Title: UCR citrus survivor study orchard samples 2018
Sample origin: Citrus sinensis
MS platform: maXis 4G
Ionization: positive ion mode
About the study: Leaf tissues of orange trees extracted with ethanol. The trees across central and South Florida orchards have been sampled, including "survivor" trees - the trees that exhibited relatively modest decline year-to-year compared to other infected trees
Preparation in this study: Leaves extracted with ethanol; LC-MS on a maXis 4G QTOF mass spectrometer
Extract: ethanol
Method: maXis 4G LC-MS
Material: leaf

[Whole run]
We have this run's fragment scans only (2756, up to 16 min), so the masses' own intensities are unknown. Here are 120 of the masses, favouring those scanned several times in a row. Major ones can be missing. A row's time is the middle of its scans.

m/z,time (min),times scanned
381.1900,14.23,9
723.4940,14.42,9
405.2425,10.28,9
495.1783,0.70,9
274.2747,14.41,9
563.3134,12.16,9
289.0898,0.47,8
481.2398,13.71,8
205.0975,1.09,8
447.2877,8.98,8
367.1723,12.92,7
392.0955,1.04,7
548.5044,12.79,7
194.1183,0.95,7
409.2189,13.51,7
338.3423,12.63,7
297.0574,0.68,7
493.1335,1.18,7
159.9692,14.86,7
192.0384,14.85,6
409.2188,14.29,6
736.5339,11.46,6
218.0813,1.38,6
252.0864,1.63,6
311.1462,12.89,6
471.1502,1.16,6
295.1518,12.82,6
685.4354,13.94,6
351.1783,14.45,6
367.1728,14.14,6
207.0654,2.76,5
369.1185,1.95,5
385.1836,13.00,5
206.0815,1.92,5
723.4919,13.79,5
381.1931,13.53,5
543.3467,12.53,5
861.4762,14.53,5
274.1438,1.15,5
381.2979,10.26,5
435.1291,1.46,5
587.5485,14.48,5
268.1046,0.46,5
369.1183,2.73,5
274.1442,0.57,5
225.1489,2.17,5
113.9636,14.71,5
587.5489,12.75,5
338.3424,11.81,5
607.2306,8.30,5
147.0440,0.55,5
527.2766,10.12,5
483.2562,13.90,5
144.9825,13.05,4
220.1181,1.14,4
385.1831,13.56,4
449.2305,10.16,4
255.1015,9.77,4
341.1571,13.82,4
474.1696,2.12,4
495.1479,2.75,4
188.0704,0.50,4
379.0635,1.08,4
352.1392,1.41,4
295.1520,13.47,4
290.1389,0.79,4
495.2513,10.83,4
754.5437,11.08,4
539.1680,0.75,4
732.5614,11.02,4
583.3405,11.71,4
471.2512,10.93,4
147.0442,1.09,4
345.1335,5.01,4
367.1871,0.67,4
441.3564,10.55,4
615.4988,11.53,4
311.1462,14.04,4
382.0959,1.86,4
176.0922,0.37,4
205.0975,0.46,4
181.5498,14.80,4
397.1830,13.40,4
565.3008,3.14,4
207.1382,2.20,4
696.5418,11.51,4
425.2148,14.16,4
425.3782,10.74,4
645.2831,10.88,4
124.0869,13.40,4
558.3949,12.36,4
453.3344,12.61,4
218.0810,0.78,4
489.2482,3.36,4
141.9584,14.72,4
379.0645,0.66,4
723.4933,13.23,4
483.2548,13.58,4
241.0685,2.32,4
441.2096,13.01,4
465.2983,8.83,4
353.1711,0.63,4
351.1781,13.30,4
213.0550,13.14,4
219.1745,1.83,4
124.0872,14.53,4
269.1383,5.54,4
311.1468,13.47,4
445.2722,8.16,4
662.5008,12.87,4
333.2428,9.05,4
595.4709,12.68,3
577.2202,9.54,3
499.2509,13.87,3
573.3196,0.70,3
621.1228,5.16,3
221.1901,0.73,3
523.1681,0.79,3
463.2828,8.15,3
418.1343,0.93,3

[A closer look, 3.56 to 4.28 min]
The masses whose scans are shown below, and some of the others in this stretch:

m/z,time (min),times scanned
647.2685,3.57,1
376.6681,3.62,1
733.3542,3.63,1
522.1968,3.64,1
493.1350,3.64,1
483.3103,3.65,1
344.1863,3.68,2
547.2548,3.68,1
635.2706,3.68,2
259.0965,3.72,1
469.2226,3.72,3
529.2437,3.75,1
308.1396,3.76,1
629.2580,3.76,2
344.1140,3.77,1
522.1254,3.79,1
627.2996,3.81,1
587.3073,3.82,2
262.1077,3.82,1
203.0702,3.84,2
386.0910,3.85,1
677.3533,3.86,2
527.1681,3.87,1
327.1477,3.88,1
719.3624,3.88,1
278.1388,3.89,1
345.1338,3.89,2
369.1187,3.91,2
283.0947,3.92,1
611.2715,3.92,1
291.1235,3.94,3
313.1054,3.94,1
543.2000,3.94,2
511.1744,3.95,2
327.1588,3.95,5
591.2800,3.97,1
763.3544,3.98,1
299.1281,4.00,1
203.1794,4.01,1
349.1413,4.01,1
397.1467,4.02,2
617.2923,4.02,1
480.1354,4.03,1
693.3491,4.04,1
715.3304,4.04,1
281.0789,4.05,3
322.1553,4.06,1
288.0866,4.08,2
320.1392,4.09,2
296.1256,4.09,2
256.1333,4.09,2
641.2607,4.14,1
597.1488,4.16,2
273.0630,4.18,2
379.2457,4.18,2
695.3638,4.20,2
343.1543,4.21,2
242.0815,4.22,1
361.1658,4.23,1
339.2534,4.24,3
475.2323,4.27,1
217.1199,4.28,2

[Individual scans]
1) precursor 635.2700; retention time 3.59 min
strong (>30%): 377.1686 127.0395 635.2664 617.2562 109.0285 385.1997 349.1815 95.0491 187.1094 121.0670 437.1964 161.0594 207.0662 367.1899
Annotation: Best ion formula, uncertain: C32H43O13+.
Fragment ions: 95.0491 C6H7O+; 109.0285 C6H5O2+; 127.0395 C6H7O3+; 161.0594 C10H9O2+; 207.0662 C11H11O4+; 349.1815 C23H25O3+; 367.1899 C23H27O4+; 385.1997 C23H29O5+; 437.1964 C26H29O6+; 617.2562 C32H41O12+ (loss of H2O); 635.2664 C32H43O13+ precursor

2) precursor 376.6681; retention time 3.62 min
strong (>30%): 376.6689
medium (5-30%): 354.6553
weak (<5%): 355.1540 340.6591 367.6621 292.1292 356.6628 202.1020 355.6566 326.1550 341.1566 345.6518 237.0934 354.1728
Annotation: Likely inorganic or metal-containing ion. A better scan would help confirm this.

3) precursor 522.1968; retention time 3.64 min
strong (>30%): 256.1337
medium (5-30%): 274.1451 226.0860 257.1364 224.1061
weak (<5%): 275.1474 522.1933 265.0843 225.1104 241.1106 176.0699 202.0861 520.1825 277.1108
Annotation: Best ion formula, uncertain: C25H32NO11+.
Fragment ions: 224.1061 C15H14NO+; 226.0860 C14H12NO2+; 256.1337 C16H18NO2+; 274.1451 C16H20NO3+; 522.1933 C25H32NO11+ precursor

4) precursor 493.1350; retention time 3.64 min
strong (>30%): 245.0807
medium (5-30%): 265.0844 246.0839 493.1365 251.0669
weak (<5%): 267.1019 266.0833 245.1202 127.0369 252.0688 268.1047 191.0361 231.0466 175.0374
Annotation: The ion is C23H25O12+. A better scan would help confirm this.
Fragment ions: 245.0807 C14H13O4+; 267.1019 C17H15O3+; 493.1365 C23H25O12+ precursor

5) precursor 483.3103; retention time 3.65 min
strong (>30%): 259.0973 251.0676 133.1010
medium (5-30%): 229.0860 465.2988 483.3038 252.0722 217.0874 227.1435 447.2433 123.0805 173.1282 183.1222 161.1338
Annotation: Best ion formula, uncertain: C30H43O5+. Another ion of the same compound would help confirm this.

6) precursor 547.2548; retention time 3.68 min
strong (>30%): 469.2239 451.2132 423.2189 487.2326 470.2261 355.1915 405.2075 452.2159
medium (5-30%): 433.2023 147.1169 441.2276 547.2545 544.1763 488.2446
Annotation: The ion is C29H39O10+.
Fragment ions: 147.1169 C11H15+; 355.1915 C22H27O4+; 405.2075 C26H29O4+; 423.2189 C26H31O5+; 433.2023 C27H29O5+; 441.2276 C26H33O6+; 451.2132 C27H31O6+; 469.2239 C27H33O7+ (loss of C2H6O3); 487.2326 C27H35O8+ (loss of C2H4O2); 547.2545 C29H39O10+ precursor

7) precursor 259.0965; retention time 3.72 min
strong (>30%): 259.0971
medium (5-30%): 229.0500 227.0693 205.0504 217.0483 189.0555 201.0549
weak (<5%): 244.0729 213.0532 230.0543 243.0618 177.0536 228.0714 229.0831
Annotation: C15H15O4+; most likely C15H14O4 as [M+H]+. No structure assigned. Likely class: Coumarins and derivatives.
Fragment ions: 177.0536 C10H9O3+ (loss of C5H6O); 189.0555 C11H9O3+ (loss of C4H6O); 201.0549 C12H9O3+ (loss of C3H6O); 205.0504 C11H9O4+ (loss of C4H6); 227.0693 C14H11O3+ (loss of CH4O); 229.0500 C13H9O4+ (loss of C2H6); 244.0729 C14H12O4+•; 259.0971 C15H15O4+ precursor
Candidates for C15H14O4 [M+H]+, with the chance of each: Xanthoxyletin, COc1c2c(cc3oc(=O)ccc13)OC(C)(C)C=C2, p=24%; 5-Methoxyseselin, COc1cc2c(c3oc(=O)ccc13)C=CC(C)(C)O2, p=7%; other, p=69%

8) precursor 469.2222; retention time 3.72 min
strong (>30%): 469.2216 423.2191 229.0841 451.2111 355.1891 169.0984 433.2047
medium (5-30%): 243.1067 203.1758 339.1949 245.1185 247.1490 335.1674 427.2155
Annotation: The ion is C27H33O7+. A better scan would help confirm this.

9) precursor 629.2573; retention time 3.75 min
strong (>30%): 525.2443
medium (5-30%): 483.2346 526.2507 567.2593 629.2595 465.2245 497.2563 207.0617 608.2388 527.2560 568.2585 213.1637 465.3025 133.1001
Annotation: C31H42NaO12+; most likely C31H42O12 as [M+Na]+. No structure assigned.
Fragment ions: 207.0617 C9H12NaO4+; 213.1637 C16H21+; 465.2245 C26H34NaO6+; 483.2346 C26H36NaO7+; 525.2443 C28H38NaO8+; 567.2593 C30H40NaO9+ (loss of CH2O3); 629.2595 C31H42NaO12+ precursor

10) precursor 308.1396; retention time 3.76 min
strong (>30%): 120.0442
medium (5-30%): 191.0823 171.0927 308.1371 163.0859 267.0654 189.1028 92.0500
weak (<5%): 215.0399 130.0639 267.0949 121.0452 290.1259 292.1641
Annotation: C18H18N3O2+; most likely C18H17N3O2 as [M+H]+. No structure assigned.
Fragment ions: 92.0500 C6H6N+; 120.0442 C7H6NO+; 163.0859 C9H11N2O+; 189.1028 C11H13N2O+; 191.0823 C10H11N2O2+; 308.1371 C18H18N3O2+ precursor

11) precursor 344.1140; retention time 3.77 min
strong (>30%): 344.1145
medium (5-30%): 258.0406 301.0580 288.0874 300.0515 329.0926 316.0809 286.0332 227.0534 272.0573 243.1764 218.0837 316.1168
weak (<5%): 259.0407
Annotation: Best ion formula, uncertain: C18H18NO6+. A better scan would help confirm this.
Fragment ions: 258.0406 C13H8NO5+ (loss of C5H10O); 286.0332 C14H8NO6+ (loss of C4H10); 288.0874 C15H14NO5+ (loss of C3H4O); 300.0515 C15H10NO6+ (loss of C3H8); 301.0580 C15H11NO6+•; 316.0809 C16H14NO6+ (loss of C2H4); 316.1168 C17H18NO5+ (loss of CO); 344.1145 C18H18NO6+ precursor

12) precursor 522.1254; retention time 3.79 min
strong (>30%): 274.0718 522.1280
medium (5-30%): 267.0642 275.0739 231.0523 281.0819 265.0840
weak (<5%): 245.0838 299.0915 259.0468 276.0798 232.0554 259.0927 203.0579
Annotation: Candidate ion formulas, none certain: C15H30N3O13P2+, score 0.16. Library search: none.

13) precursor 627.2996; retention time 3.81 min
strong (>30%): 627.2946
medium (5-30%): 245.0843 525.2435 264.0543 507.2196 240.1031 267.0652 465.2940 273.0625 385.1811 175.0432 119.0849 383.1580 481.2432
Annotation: Precursor loses C6H10O4 to 481.2432. Fragments with one fitting formula: 119.0849 C9H11+. Formula: undetermined. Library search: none.

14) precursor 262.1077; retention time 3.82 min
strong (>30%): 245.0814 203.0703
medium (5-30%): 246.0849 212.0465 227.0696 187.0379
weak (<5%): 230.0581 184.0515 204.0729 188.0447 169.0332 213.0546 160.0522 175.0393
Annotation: The ion is C14H16NO4+.
Fragment ions: 203.0703 C12H11O3+ (loss of C2H5NO); 227.0696 C14H11O3+ (loss of H2O + NH3); 245.0814 C14H13O4+ (loss of NH3)

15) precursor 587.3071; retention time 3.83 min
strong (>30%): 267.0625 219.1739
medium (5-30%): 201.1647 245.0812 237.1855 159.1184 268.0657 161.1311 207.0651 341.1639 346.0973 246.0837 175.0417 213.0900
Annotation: Best ion formula, uncertain: C29H47O12+. A better scan would help confirm this.

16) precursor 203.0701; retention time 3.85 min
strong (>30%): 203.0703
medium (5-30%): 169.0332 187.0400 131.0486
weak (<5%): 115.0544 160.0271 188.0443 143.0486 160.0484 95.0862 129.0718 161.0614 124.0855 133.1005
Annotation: Best ion formula, uncertain: C12H11O3+. A better scan would help confirm this.

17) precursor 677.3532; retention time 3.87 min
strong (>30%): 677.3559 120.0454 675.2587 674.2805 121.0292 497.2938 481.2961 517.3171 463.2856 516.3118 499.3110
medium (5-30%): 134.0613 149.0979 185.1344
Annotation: Best ion formula, uncertain: C36H53O12+.

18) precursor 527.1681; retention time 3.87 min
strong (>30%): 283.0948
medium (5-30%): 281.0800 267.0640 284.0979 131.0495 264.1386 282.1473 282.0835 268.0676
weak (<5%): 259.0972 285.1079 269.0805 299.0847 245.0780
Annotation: C29H28NaO8+; most likely C29H28O8 as [M+Na]+. No structure assigned.
Fragment ions: 131.0495 C9H7O+; 281.0800 C17H13O4+; 283.0948 C15H16NaO4+

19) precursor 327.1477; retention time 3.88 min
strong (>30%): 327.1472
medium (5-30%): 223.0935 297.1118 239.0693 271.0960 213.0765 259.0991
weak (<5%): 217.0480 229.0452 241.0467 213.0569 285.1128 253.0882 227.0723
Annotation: Likely metal adduct ion.

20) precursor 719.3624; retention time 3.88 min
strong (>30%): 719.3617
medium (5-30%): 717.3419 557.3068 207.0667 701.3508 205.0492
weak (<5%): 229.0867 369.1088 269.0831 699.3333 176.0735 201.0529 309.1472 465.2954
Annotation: Best ion formula, uncertain: C36H56NaO13+. A better scan would help confirm this.
Fragment ions: 201.0529 C10H10NaO3+; 205.0492 C11H9O4+; 229.0867 C14H13O3+; 465.2954 C28H42NaO4+; 557.3068 C30H46NaO8+; 701.3508 C36H54NaO12+ (loss of H2O); 719.3617 C36H56NaO13+ precursor

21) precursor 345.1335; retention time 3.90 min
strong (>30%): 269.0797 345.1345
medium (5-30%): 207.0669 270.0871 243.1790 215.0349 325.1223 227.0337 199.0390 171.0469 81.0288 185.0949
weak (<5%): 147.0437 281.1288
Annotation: C19H21O6+; most likely C19H20O6 as [M+H]+. No structure assigned.
Fragment ions: 147.0437 C9H7O2+; 199.0390 C12H7O3+; 215.0349 C12H7O4+; 227.0337 C13H7O4+; 269.0797 C16H13O4+ (loss of C3H8O2); 345.1345 C19H21O6+ precursor

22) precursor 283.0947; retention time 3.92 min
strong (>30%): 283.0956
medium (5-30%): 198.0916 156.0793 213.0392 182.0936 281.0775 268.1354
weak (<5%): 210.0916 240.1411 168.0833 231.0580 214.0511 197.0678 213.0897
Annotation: The ion is C15H16NaO4+. Another ion of the same compound would help confirm this.

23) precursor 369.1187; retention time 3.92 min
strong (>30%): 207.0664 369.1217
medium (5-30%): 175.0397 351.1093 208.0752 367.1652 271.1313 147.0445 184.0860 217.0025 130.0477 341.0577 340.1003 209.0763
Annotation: The ion is C17H21O9+. A better scan would help confirm this.

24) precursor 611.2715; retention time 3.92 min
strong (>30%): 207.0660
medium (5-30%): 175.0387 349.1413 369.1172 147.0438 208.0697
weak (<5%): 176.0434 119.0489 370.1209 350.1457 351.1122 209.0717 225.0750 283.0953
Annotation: Best ion formula, uncertain: C30H43O13+.
Fragment ions: 147.0438 C9H7O2+; 175.0387 C10H7O3+; 207.0660 C11H11O4+; 369.1172 C17H21O9+
Candidates for C30H42O13 [M+H]+, with the chance of each: COc1cc(C=CC(=O)OCC2OC(OC3CC(C)(C)C4(C=CC(C)O)OC4(C)C3O)C(O)C(O)C2O)cc(OC)c1O (in silico), p=7%; COc1cc(C=CC(=O)OCC2OC(OC3CC(C)C(O)(C=CC(=O)CO)C(C)(C)C3)C(O)C(O)C2O)cc(OC)c1O (in silico), p=3%; other, p=90%

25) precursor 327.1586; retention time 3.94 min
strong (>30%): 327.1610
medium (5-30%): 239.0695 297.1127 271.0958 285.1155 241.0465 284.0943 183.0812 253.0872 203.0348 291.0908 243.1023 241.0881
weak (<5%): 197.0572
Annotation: C20H23O4+; most likely C20H22O4 as [M+H]+. No structure assigned.
Fragment ions: 183.0812 C13H11O+; 203.0348 C11H7O4+; 239.0695 C15H11O3+ (loss of C5H12O); 243.1023 C15H15O3+ (loss of C5H8O); 253.0872 C16H13O3+ (loss of C4H10O); 271.0958 C16H15O4+ (loss of C4H8); 297.1127 C18H17O4+ (loss of C2H6); 327.1610 C20H23O4+ precursor
Candidates for C20H22O4 [M+H]+, with the chance of each: Dentatin, C=CC(C)(C)c1c2c(c(OC)c3ccc(=O)oc13)C=CC(C)(C)O2, p=32%; CC=CCc1c(C=Cc2ccc(O)c(OC)c2)cc(O)cc1OC, p=5%; COc1cc(C=Cc2cc(O)c(CC=C(C)C)c(O)c2)ccc1O, p=4%; other, p=59%

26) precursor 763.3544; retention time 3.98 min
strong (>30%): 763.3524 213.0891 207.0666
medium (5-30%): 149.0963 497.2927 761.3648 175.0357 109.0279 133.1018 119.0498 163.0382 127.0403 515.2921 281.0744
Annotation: Fragments with one fitting formula: 149.0963 C10H13O+, 133.1018 C10H13+. Formula: undetermined. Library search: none.

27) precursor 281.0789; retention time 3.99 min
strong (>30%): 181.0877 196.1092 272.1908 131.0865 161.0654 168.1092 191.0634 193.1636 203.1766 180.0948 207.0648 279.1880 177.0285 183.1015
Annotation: Precursor loses H3PO4 to 183.1015. Formula: undetermined. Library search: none.

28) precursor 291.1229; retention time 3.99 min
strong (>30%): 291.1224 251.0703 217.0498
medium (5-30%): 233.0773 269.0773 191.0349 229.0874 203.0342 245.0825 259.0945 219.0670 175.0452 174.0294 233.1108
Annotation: Best ion formula, uncertain: C16H19O5+. A better scan would help confirm this.

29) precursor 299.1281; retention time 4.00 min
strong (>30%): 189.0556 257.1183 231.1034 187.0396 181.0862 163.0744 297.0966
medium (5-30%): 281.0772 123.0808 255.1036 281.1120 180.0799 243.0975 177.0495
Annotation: The ion is C18H19O4+.

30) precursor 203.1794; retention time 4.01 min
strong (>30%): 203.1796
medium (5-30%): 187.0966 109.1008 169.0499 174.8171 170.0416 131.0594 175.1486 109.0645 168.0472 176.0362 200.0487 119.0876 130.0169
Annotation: Best ion formula, uncertain: C15H23+. Some main peaks are unassigned, so the spectrum may be mixed.

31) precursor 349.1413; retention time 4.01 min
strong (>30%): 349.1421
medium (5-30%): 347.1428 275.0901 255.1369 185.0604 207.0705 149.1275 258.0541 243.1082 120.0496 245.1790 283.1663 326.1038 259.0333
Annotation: The ion is C20H22NaO4+. Another ion of the same compound would help confirm this.

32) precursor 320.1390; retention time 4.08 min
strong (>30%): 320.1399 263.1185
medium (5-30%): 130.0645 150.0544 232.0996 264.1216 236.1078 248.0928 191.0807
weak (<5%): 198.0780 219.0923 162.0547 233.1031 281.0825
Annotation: C19H18N3O2+; most likely C19H17N3O2 as [M+H]+. No structure assigned.
Fragment ions: 130.0645 C9H8N+; 150.0544 C8H8NO2+; 162.0547 C9H8NO2+; 191.0807 C10H11N2O2+; 219.0923 C15H11N2+; 232.0996 C16H12N2+•; 236.1078 C16H14NO+ (loss of C3H4N2O); 263.1185 C17H15N2O+ (loss of C2H3NO); 320.1399 C19H18N3O2+ precursor

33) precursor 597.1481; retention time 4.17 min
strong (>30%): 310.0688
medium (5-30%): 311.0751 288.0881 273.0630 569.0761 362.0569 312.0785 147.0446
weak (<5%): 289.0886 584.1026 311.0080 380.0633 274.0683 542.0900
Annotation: The ion is C30H26N2NaO10+.
Fragment ions: 147.0446 C9H7O2+; 273.0630 C15H10N2NaO2+; 288.0881 C15H14NO5+; 310.0688 C15H13NNaO5+

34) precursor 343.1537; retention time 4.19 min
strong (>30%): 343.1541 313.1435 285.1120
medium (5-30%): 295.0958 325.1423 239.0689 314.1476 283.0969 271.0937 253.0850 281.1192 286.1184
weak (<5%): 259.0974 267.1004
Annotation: The ion is C20H23O5+.
Fragment ions: 253.0850 C16H13O3+ (loss of C4H10O2); 259.0974 C15H15O4+ (loss of C5H8O); 267.1004 C17H15O3+ (loss of C3H8O2); 283.0969 C17H15O4+ (loss of C3H8O); 285.1120 C17H17O4+ (loss of C3H6O); 295.0958 C18H15O4+; 313.1435 C19H21O4+ (loss of CH2O); 325.1423 C20H21O4+ (loss of H2O); 343.1541 C20H23O5+ precursor

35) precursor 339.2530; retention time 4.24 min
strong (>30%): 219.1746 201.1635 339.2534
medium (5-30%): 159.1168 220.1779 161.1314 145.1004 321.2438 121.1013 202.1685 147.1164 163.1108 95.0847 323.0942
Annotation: C20H35O4+; most likely C20H34O4 as [M+H]+. No structure assigned.
Fragment ions: 95.0847 C7H11+; 121.1013 C9H13+; 145.1004 C11H13+; 147.1164 C11H15+; 159.1168 C12H15+; 163.1108 C11H15O+; 219.1746 C15H23O+; 321.2438 C20H33O3+ (loss of H2O); 339.2534 C20H35O4+ precursor

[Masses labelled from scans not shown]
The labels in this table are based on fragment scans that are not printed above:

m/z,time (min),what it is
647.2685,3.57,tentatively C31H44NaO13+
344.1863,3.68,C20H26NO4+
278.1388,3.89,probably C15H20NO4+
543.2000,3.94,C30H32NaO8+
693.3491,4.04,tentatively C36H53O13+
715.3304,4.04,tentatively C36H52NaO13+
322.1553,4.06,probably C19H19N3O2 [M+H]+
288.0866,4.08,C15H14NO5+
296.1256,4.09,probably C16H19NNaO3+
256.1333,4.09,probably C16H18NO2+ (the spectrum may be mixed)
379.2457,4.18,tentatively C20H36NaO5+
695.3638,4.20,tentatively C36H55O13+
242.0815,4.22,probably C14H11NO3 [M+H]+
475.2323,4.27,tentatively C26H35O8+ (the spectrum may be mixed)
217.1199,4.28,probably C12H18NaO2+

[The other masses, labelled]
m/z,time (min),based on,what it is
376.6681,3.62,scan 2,probably an inorganic or metal-containing ion
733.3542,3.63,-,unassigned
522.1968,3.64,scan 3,tentatively C25H32NO11+
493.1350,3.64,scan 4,probably C23H25O12+
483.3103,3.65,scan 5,tentatively C30H43O5+
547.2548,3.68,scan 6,C29H39O10+
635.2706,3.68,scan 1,tentatively C32H43O13+
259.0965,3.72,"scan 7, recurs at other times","probably C15H14O4 [M+H]+ (perhaps background, or a peak's tail)"
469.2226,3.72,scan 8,probably C27H33O7+
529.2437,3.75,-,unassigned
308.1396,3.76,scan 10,probably C18H17N3O2 [M+H]+
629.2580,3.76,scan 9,probably C31H42O12 [M+Na]+
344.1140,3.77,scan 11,tentatively C18H18NO6+
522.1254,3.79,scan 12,unassigned
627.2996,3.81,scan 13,unassigned
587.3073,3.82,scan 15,tentatively C29H47O12+
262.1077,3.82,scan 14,C14H16NO4+
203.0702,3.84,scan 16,tentatively C12H11O3+
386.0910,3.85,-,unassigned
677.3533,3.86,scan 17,tentatively C36H53O12+
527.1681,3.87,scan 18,probably C29H28O8 [M+Na]+
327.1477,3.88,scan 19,probably a metal adduct ion
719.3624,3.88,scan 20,tentatively C36H56NaO13+
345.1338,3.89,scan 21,probably C19H20O6 [M+H]+
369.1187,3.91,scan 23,probably C17H21O9+
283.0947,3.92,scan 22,probably C15H16NaO4+
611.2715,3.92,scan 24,tentatively C30H43O13+
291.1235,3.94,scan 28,tentatively C16H19O5+
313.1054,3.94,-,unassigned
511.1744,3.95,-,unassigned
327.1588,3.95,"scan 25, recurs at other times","probably C20H22O4 [M+H]+ (perhaps background, or a peak's tail)"
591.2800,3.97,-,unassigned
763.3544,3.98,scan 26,unassigned
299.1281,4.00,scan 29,probably C18H19O4+
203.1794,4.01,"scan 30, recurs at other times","tentatively C15H23+ (the spectrum may be mixed) (perhaps background, or a peak's tail)"
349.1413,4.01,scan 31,probably C20H22NaO4+
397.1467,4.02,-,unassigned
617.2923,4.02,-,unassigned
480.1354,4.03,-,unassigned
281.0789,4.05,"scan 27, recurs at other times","unassigned (perhaps background, or a peak's tail)"
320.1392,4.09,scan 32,probably C19H17N3O2 [M+H]+
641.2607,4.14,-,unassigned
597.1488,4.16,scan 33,C30H26N2NaO10+
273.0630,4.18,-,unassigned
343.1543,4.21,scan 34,C20H23O5+
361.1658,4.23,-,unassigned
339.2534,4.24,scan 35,probably C20H34O4 [M+H]+